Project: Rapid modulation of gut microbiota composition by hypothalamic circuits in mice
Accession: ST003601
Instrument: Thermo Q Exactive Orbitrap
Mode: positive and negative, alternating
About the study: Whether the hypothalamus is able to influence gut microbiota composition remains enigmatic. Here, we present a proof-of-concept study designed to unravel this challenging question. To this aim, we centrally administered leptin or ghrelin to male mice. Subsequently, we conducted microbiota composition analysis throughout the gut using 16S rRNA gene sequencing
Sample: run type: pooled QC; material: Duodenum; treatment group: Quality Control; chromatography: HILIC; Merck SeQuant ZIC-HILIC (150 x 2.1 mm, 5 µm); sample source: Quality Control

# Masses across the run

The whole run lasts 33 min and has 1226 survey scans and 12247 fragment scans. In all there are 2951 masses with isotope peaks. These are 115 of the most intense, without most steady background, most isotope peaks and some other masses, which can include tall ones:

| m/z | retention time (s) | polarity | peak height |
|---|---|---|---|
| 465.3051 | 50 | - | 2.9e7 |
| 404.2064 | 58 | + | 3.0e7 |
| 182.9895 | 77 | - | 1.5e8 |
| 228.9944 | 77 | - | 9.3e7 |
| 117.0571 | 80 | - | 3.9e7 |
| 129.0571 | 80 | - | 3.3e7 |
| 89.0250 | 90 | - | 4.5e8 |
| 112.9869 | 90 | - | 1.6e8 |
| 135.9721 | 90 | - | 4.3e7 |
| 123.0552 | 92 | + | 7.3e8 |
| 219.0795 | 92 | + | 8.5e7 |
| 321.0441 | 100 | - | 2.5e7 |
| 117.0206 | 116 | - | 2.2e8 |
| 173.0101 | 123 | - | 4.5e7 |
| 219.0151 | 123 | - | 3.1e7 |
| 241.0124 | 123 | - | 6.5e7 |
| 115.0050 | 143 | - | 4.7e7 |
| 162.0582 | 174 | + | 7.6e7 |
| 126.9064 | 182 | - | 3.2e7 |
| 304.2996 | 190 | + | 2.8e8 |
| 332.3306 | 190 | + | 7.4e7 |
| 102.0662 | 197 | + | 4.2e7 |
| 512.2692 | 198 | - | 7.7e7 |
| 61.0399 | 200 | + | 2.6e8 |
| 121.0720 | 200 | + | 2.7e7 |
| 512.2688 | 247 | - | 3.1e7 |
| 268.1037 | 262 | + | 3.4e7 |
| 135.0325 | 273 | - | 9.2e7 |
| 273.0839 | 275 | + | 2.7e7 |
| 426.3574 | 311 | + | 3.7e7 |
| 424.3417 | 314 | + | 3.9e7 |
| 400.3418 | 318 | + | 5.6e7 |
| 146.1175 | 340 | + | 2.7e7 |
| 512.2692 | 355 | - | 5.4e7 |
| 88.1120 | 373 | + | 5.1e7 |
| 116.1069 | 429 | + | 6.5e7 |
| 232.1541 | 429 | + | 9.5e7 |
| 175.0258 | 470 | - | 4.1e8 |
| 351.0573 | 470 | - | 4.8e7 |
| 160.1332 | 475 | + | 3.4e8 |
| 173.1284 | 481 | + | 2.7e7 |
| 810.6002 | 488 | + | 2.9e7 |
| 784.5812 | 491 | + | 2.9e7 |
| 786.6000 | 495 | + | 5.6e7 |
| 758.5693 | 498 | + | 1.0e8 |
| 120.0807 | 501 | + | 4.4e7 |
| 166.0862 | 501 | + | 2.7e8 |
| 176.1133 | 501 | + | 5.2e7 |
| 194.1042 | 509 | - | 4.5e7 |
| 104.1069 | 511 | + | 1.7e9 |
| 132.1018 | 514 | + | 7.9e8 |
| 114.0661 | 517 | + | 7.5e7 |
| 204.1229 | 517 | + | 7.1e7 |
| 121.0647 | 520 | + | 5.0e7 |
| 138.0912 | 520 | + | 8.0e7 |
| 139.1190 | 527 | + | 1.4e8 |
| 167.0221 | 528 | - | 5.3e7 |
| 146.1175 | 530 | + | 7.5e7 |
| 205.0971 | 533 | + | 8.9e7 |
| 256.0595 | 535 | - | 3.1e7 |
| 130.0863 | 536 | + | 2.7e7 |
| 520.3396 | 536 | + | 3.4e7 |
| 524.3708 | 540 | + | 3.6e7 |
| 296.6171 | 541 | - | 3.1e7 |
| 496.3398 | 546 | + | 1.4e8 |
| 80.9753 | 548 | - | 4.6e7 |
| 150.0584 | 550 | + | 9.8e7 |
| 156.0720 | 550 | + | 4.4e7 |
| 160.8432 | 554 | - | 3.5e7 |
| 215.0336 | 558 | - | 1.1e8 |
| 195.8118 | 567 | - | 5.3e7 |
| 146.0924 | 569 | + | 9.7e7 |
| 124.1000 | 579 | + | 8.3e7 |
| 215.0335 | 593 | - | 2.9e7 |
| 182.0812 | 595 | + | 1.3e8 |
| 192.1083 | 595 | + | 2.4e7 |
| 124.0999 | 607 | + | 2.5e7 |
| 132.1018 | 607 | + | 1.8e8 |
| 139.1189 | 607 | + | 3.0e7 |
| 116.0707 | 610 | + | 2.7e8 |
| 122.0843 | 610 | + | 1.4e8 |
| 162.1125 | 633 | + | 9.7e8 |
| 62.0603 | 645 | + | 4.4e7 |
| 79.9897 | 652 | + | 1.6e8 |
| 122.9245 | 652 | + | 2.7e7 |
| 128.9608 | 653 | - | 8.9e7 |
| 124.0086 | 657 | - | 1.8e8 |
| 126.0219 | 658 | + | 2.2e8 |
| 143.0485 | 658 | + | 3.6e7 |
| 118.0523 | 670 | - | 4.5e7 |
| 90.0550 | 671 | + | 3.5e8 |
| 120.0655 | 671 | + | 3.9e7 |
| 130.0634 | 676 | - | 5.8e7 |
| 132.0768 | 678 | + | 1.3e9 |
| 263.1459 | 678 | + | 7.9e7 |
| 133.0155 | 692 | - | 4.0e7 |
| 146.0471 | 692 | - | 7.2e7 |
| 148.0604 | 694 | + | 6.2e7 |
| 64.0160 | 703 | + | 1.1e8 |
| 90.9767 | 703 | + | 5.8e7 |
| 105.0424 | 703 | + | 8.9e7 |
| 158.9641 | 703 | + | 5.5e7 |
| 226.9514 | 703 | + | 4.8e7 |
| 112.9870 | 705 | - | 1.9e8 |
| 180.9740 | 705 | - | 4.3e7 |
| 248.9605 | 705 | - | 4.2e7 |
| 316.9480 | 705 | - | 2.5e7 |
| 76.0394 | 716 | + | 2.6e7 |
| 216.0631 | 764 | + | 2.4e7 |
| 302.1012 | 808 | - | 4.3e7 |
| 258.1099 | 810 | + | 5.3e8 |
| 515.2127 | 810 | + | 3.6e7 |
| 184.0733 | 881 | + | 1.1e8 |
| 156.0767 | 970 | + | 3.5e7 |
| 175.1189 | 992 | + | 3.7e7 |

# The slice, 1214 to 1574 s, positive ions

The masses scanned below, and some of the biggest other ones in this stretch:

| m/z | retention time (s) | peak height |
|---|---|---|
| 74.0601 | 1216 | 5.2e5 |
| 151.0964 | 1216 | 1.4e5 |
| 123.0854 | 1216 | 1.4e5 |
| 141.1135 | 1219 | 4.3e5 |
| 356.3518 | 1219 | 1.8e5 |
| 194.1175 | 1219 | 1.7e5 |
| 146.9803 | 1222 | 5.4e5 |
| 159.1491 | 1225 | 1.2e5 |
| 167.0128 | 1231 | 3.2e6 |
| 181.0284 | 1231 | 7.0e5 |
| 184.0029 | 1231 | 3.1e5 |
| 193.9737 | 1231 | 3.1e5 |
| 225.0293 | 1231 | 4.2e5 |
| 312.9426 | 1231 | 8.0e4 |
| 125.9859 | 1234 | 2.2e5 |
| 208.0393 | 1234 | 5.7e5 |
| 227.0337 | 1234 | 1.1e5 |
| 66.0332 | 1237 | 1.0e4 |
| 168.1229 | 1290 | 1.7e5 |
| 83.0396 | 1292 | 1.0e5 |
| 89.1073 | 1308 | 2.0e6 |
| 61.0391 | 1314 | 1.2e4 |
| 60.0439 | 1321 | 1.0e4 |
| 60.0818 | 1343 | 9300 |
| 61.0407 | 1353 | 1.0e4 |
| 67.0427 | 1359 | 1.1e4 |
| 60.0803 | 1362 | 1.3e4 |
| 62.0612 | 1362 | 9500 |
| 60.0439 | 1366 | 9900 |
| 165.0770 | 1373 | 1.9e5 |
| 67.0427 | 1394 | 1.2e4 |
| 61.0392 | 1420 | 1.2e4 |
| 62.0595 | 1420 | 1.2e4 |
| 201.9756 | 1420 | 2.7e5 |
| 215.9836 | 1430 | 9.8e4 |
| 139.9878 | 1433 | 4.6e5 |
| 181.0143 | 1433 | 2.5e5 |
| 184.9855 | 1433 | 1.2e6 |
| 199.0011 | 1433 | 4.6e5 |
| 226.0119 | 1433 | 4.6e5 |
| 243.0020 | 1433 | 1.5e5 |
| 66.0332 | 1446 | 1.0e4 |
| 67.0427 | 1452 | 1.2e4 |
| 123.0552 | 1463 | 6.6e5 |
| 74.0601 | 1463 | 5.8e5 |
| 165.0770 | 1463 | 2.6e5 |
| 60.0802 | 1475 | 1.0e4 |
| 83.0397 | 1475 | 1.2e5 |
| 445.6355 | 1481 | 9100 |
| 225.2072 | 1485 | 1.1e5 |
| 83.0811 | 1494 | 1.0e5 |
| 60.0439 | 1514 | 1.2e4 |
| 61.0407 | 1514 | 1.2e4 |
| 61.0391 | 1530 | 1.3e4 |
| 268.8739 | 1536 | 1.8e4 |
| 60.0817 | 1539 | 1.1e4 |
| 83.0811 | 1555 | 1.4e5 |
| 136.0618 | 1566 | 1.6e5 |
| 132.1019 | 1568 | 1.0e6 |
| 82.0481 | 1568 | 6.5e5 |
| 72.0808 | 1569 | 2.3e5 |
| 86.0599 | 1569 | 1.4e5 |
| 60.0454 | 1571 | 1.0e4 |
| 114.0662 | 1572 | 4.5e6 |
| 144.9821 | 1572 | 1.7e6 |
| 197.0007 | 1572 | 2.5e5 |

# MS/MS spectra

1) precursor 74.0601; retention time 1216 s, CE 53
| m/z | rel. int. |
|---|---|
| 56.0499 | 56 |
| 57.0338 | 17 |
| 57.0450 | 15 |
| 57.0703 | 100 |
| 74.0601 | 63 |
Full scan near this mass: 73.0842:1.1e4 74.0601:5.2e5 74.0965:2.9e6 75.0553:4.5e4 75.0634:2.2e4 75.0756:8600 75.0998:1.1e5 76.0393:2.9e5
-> Losses from the precursor: H2O to 56.0499. Ion C3H8NO+, likely [M+H]+ of C3H7NO; structure open. The spectrum may be mixed.

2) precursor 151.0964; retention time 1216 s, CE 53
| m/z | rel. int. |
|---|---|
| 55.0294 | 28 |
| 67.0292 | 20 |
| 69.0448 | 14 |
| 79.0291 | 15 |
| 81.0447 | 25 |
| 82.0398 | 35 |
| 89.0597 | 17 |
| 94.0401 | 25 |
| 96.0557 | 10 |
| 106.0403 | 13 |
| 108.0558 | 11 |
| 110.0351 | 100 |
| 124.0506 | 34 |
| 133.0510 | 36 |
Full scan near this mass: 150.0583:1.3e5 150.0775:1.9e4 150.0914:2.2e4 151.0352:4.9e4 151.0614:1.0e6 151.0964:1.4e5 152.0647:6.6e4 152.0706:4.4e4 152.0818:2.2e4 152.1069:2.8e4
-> Composition C6H15O4+; not identified further. The spectrum may be mixed.

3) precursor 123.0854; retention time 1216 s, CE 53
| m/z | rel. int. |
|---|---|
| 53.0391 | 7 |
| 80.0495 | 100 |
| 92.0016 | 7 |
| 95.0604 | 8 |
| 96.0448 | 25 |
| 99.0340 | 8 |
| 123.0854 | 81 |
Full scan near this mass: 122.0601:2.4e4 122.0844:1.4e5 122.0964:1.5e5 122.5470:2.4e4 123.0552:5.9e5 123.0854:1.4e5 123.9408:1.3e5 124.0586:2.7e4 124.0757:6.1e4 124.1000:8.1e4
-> No confident formula. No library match. The spectrum may be mixed.

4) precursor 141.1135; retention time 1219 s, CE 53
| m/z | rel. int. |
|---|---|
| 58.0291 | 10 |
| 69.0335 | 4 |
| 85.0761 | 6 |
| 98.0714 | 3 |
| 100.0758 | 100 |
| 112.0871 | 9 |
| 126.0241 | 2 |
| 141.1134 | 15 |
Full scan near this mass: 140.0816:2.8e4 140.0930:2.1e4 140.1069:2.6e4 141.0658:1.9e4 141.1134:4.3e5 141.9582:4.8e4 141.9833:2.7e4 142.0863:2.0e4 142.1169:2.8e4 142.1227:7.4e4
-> Assigned product ions: 112.0871 C5H10N3+, 85.0761 C4H9N2+. Composition C6H13N4+; not identified further.

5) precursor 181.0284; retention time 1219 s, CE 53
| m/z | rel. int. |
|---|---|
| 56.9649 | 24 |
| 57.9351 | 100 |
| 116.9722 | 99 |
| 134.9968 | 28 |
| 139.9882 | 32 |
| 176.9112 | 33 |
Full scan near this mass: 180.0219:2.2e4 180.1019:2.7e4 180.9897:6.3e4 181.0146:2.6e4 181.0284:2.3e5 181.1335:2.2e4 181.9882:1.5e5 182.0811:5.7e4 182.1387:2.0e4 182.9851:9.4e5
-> Likely inorganic or metal-containing ion.

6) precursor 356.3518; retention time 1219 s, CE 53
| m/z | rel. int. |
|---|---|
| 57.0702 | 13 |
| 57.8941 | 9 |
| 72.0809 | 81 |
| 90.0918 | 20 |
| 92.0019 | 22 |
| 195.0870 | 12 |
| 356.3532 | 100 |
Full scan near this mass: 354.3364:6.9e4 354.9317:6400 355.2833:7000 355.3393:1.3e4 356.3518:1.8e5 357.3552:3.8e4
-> Ion C22H46NO2+, likely [M+H]+ of C22H45NO2; structure open. Class: Fatty Acyls.
Possible structures for C22H45NO2 [M+H]+ (probability):
  2-(dimethylamino)ethyl octadecanoate, CCCCCCCCCCCCCCCCCC(=O)OCCN(C)C (0.10)
  not listed (0.90)

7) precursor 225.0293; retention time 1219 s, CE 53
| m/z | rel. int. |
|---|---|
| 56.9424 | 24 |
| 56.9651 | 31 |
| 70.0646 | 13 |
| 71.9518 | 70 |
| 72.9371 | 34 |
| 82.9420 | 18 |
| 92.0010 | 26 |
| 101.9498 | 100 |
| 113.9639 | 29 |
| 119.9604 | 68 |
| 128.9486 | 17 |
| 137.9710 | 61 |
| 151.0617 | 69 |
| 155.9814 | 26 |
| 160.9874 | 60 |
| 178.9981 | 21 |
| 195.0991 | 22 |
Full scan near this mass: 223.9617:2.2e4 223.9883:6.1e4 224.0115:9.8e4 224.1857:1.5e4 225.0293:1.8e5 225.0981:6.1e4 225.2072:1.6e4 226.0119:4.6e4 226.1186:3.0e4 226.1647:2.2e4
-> Likely inorganic or metal-containing ion.

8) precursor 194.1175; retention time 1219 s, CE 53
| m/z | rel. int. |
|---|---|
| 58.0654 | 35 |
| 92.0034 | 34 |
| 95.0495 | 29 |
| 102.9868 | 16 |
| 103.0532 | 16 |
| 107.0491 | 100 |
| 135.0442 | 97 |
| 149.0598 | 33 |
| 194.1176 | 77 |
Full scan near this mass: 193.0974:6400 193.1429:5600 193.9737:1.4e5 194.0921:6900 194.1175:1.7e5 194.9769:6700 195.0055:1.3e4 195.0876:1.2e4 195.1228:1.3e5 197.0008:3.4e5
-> Losses from the precursor: C2H7N to 149.0598, C3H9N to 135.0442. By mass alone: 107.0491 C7H7O+, 95.0495 C6H7O+, 58.0654 C3H8N+. No confident formula. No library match.

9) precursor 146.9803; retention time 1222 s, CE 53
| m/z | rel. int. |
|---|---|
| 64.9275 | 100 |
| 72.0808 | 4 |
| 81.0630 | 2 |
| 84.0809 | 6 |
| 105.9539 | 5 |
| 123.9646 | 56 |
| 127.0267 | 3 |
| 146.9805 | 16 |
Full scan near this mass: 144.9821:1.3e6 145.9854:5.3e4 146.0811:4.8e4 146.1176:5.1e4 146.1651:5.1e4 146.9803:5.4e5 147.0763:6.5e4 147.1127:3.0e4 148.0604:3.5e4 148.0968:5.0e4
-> Likely inorganic or metal-containing ion.

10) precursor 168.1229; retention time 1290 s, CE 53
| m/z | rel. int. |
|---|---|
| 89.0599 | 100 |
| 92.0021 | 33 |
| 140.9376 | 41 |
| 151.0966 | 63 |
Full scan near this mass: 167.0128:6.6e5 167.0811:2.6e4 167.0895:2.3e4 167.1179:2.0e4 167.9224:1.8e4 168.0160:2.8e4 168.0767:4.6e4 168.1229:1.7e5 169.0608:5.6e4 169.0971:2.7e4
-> Peaks explained: 151.0966 C6H15O4+, 89.0599 C4H9O2+. Composition C6H18NO4+; not identified further.
Possible structures for C6H14O4 [M+NH4]+ (probability):
  Triethylene glycol, OCCOCCOCCO (0.41)
  not listed (0.59)

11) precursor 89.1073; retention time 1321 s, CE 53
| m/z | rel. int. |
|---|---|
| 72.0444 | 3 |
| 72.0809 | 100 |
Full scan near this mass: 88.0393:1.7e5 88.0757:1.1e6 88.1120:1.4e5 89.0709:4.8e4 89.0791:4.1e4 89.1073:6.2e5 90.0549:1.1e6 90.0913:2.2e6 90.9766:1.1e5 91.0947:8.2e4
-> C4H12N2, seen as [M+H]+; assigned to Putrescine, NCCCCN. Class: Organonitrogen compounds.
Possible structures for C4H12N2 [M+H]+ (probability):
  Putrescine, NCCCCN (0.91)
  not listed (0.09)

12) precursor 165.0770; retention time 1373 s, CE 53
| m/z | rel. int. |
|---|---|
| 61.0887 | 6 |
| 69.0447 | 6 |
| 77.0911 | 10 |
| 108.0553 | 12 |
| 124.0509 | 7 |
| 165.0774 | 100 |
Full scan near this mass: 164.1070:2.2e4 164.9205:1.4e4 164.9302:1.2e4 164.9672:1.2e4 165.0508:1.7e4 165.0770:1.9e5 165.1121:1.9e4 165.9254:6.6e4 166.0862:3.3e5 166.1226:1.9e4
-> Peaks explained: 124.0509 C5H6N3O+, 108.0553 C5H6N3+, 69.0447 C3H5N2+. Composition C7H9N4O+; not identified further.

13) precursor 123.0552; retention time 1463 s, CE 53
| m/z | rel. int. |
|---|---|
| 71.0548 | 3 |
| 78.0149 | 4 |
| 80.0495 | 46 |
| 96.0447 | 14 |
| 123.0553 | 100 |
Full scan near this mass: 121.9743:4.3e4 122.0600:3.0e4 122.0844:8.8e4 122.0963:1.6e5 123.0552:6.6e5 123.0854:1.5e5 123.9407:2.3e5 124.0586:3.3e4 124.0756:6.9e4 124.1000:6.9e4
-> Losses from the precursor: HCN to 96.0447, HNCO to 80.0495. Assigned product ions: 96.0447 C5H6NO+, 80.0495 C5H6N+. Tentatively Isonicotinamide, NC(=O)c1ccncc1 or a related isomer (C6H6N2O, [M+H]+).

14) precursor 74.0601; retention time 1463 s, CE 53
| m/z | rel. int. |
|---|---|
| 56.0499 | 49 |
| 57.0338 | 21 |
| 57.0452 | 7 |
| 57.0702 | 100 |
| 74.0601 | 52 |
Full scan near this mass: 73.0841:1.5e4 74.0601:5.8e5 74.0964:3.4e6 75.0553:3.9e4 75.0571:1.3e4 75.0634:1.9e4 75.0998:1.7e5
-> Losses from the precursor: H2O to 56.0499. Composition C3H8NO+; not identified further. This scan alone may not settle the call. The spectrum may be mixed.

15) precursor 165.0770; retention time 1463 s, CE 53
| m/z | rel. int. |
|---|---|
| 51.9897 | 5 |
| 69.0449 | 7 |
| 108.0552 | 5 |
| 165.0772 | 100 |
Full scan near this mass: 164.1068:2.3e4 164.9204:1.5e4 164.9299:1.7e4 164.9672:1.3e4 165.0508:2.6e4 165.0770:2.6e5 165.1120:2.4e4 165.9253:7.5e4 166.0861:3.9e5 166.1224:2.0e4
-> Ion C7H9N4O+, likely [M+H]+ of C7H8N4O; structure open.
Possible structures for C7H8N4O [M+H]+ (probability):
  6H-purin-6-one, 1,9-dihydro-1,9-dimethyl-, Cn1cnc2c(ncn2C)c1=O (0.36)
  3,7-dimethylpurin-2-one, Cn1cnc2c1cnc(=O)n2C (0.08)
  3,6-dimethyl-2H-pyrazolo[4,3-d]pyrimidin-7-one, Cc1[nH]nc2c(=O)n(C)cnc12 (0.03)
  not listed (0.53)

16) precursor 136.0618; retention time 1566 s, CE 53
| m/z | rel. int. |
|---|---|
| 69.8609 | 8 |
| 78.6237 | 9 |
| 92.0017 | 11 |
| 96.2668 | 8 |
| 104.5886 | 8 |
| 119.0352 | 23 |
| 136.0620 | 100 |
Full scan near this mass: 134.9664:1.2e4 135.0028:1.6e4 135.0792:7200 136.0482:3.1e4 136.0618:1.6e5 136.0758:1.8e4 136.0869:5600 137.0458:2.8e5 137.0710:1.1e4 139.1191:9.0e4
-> Losses from the precursor: NH3 to 119.0352. Composition C5H6N5+; not identified further. This scan alone may not settle the call.

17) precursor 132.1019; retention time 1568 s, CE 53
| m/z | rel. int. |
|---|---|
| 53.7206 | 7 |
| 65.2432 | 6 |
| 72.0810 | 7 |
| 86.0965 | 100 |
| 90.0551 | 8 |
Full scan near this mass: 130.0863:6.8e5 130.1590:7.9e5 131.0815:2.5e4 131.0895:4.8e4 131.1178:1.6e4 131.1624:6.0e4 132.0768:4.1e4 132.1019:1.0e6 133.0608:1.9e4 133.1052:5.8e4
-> Losses from the precursor: CH2O2 to 86.0965. Fragments: 90.0551 C3H8NO2+, 86.0965 C5H12N+, 72.0810 C4H10N+. Ion C6H14NO2+, likely [M+H]+ of C6H13NO2; structure open. Class: Carboxylic acids and derivatives.
Possible structures for C6H13NO2 [M+H]+ (probability):
  Isoleucine, CCC(C)C(N)C(=O)O (0.27)
  Leucine, CC(C)CC(N)C(=O)O (0.05)
  not listed (0.68)

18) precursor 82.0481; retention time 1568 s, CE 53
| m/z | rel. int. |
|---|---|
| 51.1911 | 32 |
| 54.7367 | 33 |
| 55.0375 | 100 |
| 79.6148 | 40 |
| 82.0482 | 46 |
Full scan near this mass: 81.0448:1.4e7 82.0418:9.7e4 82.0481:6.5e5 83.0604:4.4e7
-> Losses from the precursor: HCN to 55.0375. Composition C4H5N2+; not identified further. The selected precursor is its M+1 isotope peak.

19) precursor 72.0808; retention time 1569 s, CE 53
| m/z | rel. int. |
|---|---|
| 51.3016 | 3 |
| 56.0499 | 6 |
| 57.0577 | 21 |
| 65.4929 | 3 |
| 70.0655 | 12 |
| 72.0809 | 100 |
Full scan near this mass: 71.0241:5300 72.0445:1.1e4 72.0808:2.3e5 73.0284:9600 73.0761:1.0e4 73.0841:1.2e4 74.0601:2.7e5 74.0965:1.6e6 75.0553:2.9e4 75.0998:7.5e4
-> Composition C4H10N+; not identified further.

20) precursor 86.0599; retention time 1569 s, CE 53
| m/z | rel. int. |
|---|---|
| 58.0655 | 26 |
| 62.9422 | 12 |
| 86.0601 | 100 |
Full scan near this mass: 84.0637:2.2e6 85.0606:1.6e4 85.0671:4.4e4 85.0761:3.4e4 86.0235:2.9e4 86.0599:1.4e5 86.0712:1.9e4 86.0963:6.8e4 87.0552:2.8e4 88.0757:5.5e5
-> Losses from the precursor: CO to 58.0655. Composition C4H8NO+; not identified further. This scan alone may not settle the call.
Possible structures for C4H7NO [M+H]+ (probability):
  1,3-dimethylaziridin-2-one, CC1C(=O)N1C (0.08)
  3-ethylaziridin-2-one, CCC1NC1=O (0.03)
  not listed (0.89)

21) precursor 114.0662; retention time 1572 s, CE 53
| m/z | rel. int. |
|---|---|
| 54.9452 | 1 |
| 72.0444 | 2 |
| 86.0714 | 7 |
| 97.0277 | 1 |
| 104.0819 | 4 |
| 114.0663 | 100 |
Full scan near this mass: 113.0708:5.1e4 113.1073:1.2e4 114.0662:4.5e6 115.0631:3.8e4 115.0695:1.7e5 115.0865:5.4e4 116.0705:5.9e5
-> Losses from the precursor: CO to 86.0714. Fragment formulas: 86.0714 C3H8N3+, 72.0444 C3H6NO+. Ion C4H8N3O+, likely [M+H]+ of C4H7N3O; structure open.
Possible structures for C4H7N3O [M+H]+ (probability):
  Creatinine, Cn1cc(O)nc1N (0.33)
  not listed (0.67)

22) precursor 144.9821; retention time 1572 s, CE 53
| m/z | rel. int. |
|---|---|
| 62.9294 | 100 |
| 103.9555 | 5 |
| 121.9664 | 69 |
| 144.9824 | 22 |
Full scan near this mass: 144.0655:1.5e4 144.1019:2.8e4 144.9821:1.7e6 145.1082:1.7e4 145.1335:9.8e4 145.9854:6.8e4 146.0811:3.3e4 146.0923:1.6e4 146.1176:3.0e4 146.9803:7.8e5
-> Likely inorganic or metal-containing ion.

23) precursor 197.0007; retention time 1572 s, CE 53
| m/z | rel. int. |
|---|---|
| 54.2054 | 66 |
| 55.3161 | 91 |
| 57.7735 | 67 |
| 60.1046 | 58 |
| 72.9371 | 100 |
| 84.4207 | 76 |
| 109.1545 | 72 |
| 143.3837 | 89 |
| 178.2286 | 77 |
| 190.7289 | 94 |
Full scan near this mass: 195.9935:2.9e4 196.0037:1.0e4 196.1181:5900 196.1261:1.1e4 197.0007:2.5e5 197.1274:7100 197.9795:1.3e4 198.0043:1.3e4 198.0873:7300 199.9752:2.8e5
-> Likely inorganic or metal-containing ion. This scan alone may not settle the call.

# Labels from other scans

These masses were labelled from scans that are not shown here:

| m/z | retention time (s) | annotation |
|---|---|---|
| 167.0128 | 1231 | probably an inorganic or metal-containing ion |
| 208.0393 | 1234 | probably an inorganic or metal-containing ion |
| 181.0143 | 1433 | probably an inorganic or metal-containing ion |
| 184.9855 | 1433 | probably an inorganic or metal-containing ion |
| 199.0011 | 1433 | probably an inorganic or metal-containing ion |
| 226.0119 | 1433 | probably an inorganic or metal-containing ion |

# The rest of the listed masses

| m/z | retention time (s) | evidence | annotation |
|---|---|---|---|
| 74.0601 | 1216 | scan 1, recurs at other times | probably C3H7NO [M+H]+ (the spectrum may be mixed) (perhaps background, or a peak's tail) |
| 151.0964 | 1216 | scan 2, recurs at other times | probably C6H15O4+ (the spectrum may be mixed) (perhaps background, or a peak's tail) |
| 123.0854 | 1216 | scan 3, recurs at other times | unknown (perhaps background, or a peak's tail) |
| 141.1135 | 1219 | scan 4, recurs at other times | probably C6H13N4+ (perhaps background, or a peak's tail) |
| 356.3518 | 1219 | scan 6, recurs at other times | probably C22H45NO2 [M+H]+ (perhaps background, or a peak's tail) |
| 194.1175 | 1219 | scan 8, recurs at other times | unknown (perhaps background, or a peak's tail) |
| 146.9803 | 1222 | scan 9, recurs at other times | probably an inorganic or metal-containing ion (perhaps background, or a peak's tail) |
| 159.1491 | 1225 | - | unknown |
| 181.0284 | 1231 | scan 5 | probably an inorganic or metal-containing ion |
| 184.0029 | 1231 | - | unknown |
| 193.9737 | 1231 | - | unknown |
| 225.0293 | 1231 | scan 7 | probably an inorganic or metal-containing ion |
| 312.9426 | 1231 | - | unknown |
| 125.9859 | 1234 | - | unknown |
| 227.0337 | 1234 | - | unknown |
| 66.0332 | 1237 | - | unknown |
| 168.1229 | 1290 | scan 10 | C6H18NO4+ |
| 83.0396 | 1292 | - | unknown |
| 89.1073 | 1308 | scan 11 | Putrescine, C4H12N2 [M+H]+ |
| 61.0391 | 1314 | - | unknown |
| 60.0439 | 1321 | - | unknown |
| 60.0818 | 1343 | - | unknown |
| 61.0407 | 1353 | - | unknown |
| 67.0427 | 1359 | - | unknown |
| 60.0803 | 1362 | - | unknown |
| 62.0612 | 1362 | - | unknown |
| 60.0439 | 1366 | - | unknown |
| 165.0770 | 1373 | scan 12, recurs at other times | C7H9N4O+ (perhaps background, or a peak's tail) |
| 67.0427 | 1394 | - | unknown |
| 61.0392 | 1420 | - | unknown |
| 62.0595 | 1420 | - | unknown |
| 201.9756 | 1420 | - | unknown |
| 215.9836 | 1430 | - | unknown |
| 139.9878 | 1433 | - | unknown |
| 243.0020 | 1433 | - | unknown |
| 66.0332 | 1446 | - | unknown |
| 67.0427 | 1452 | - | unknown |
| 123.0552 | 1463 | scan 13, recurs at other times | tentatively Isonicotinamide or an isomer, C6H6N2O [M+H]+ (perhaps background, or a peak's tail) |
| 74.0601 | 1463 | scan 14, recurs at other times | probably C3H8NO+ (the spectrum may be mixed) (perhaps background, or a peak's tail) |
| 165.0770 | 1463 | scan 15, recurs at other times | probably C7H8N4O [M+H]+ (perhaps background, or a peak's tail) |
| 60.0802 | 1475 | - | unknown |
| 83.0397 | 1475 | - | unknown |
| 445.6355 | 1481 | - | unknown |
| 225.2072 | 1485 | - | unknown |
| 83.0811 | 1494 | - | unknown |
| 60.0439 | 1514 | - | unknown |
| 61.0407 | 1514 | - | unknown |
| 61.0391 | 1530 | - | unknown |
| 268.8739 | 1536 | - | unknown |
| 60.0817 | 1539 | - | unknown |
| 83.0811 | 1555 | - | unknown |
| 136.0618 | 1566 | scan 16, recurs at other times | probably C5H6N5+ (perhaps background, or a peak's tail) |
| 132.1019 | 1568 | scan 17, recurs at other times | probably C6H13NO2 [M+H]+ (perhaps background, or a peak's tail) |
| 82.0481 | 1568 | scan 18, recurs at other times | perhaps an isotope peak of C4H5N2+ (perhaps background, or a peak's tail) |
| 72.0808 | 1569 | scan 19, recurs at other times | C4H10N+ (perhaps background, or a peak's tail) |
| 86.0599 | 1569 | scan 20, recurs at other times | probably C4H8NO+ (perhaps background, or a peak's tail) |
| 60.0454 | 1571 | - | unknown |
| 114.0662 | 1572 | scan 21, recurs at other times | probably C4H7N3O [M+H]+ (perhaps background, or a peak's tail) |
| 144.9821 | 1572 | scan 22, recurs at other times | probably an inorganic or metal-containing ion (perhaps background, or a peak's tail) |
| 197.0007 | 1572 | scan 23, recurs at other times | probably an inorganic or metal-containing ion (perhaps background, or a peak's tail) |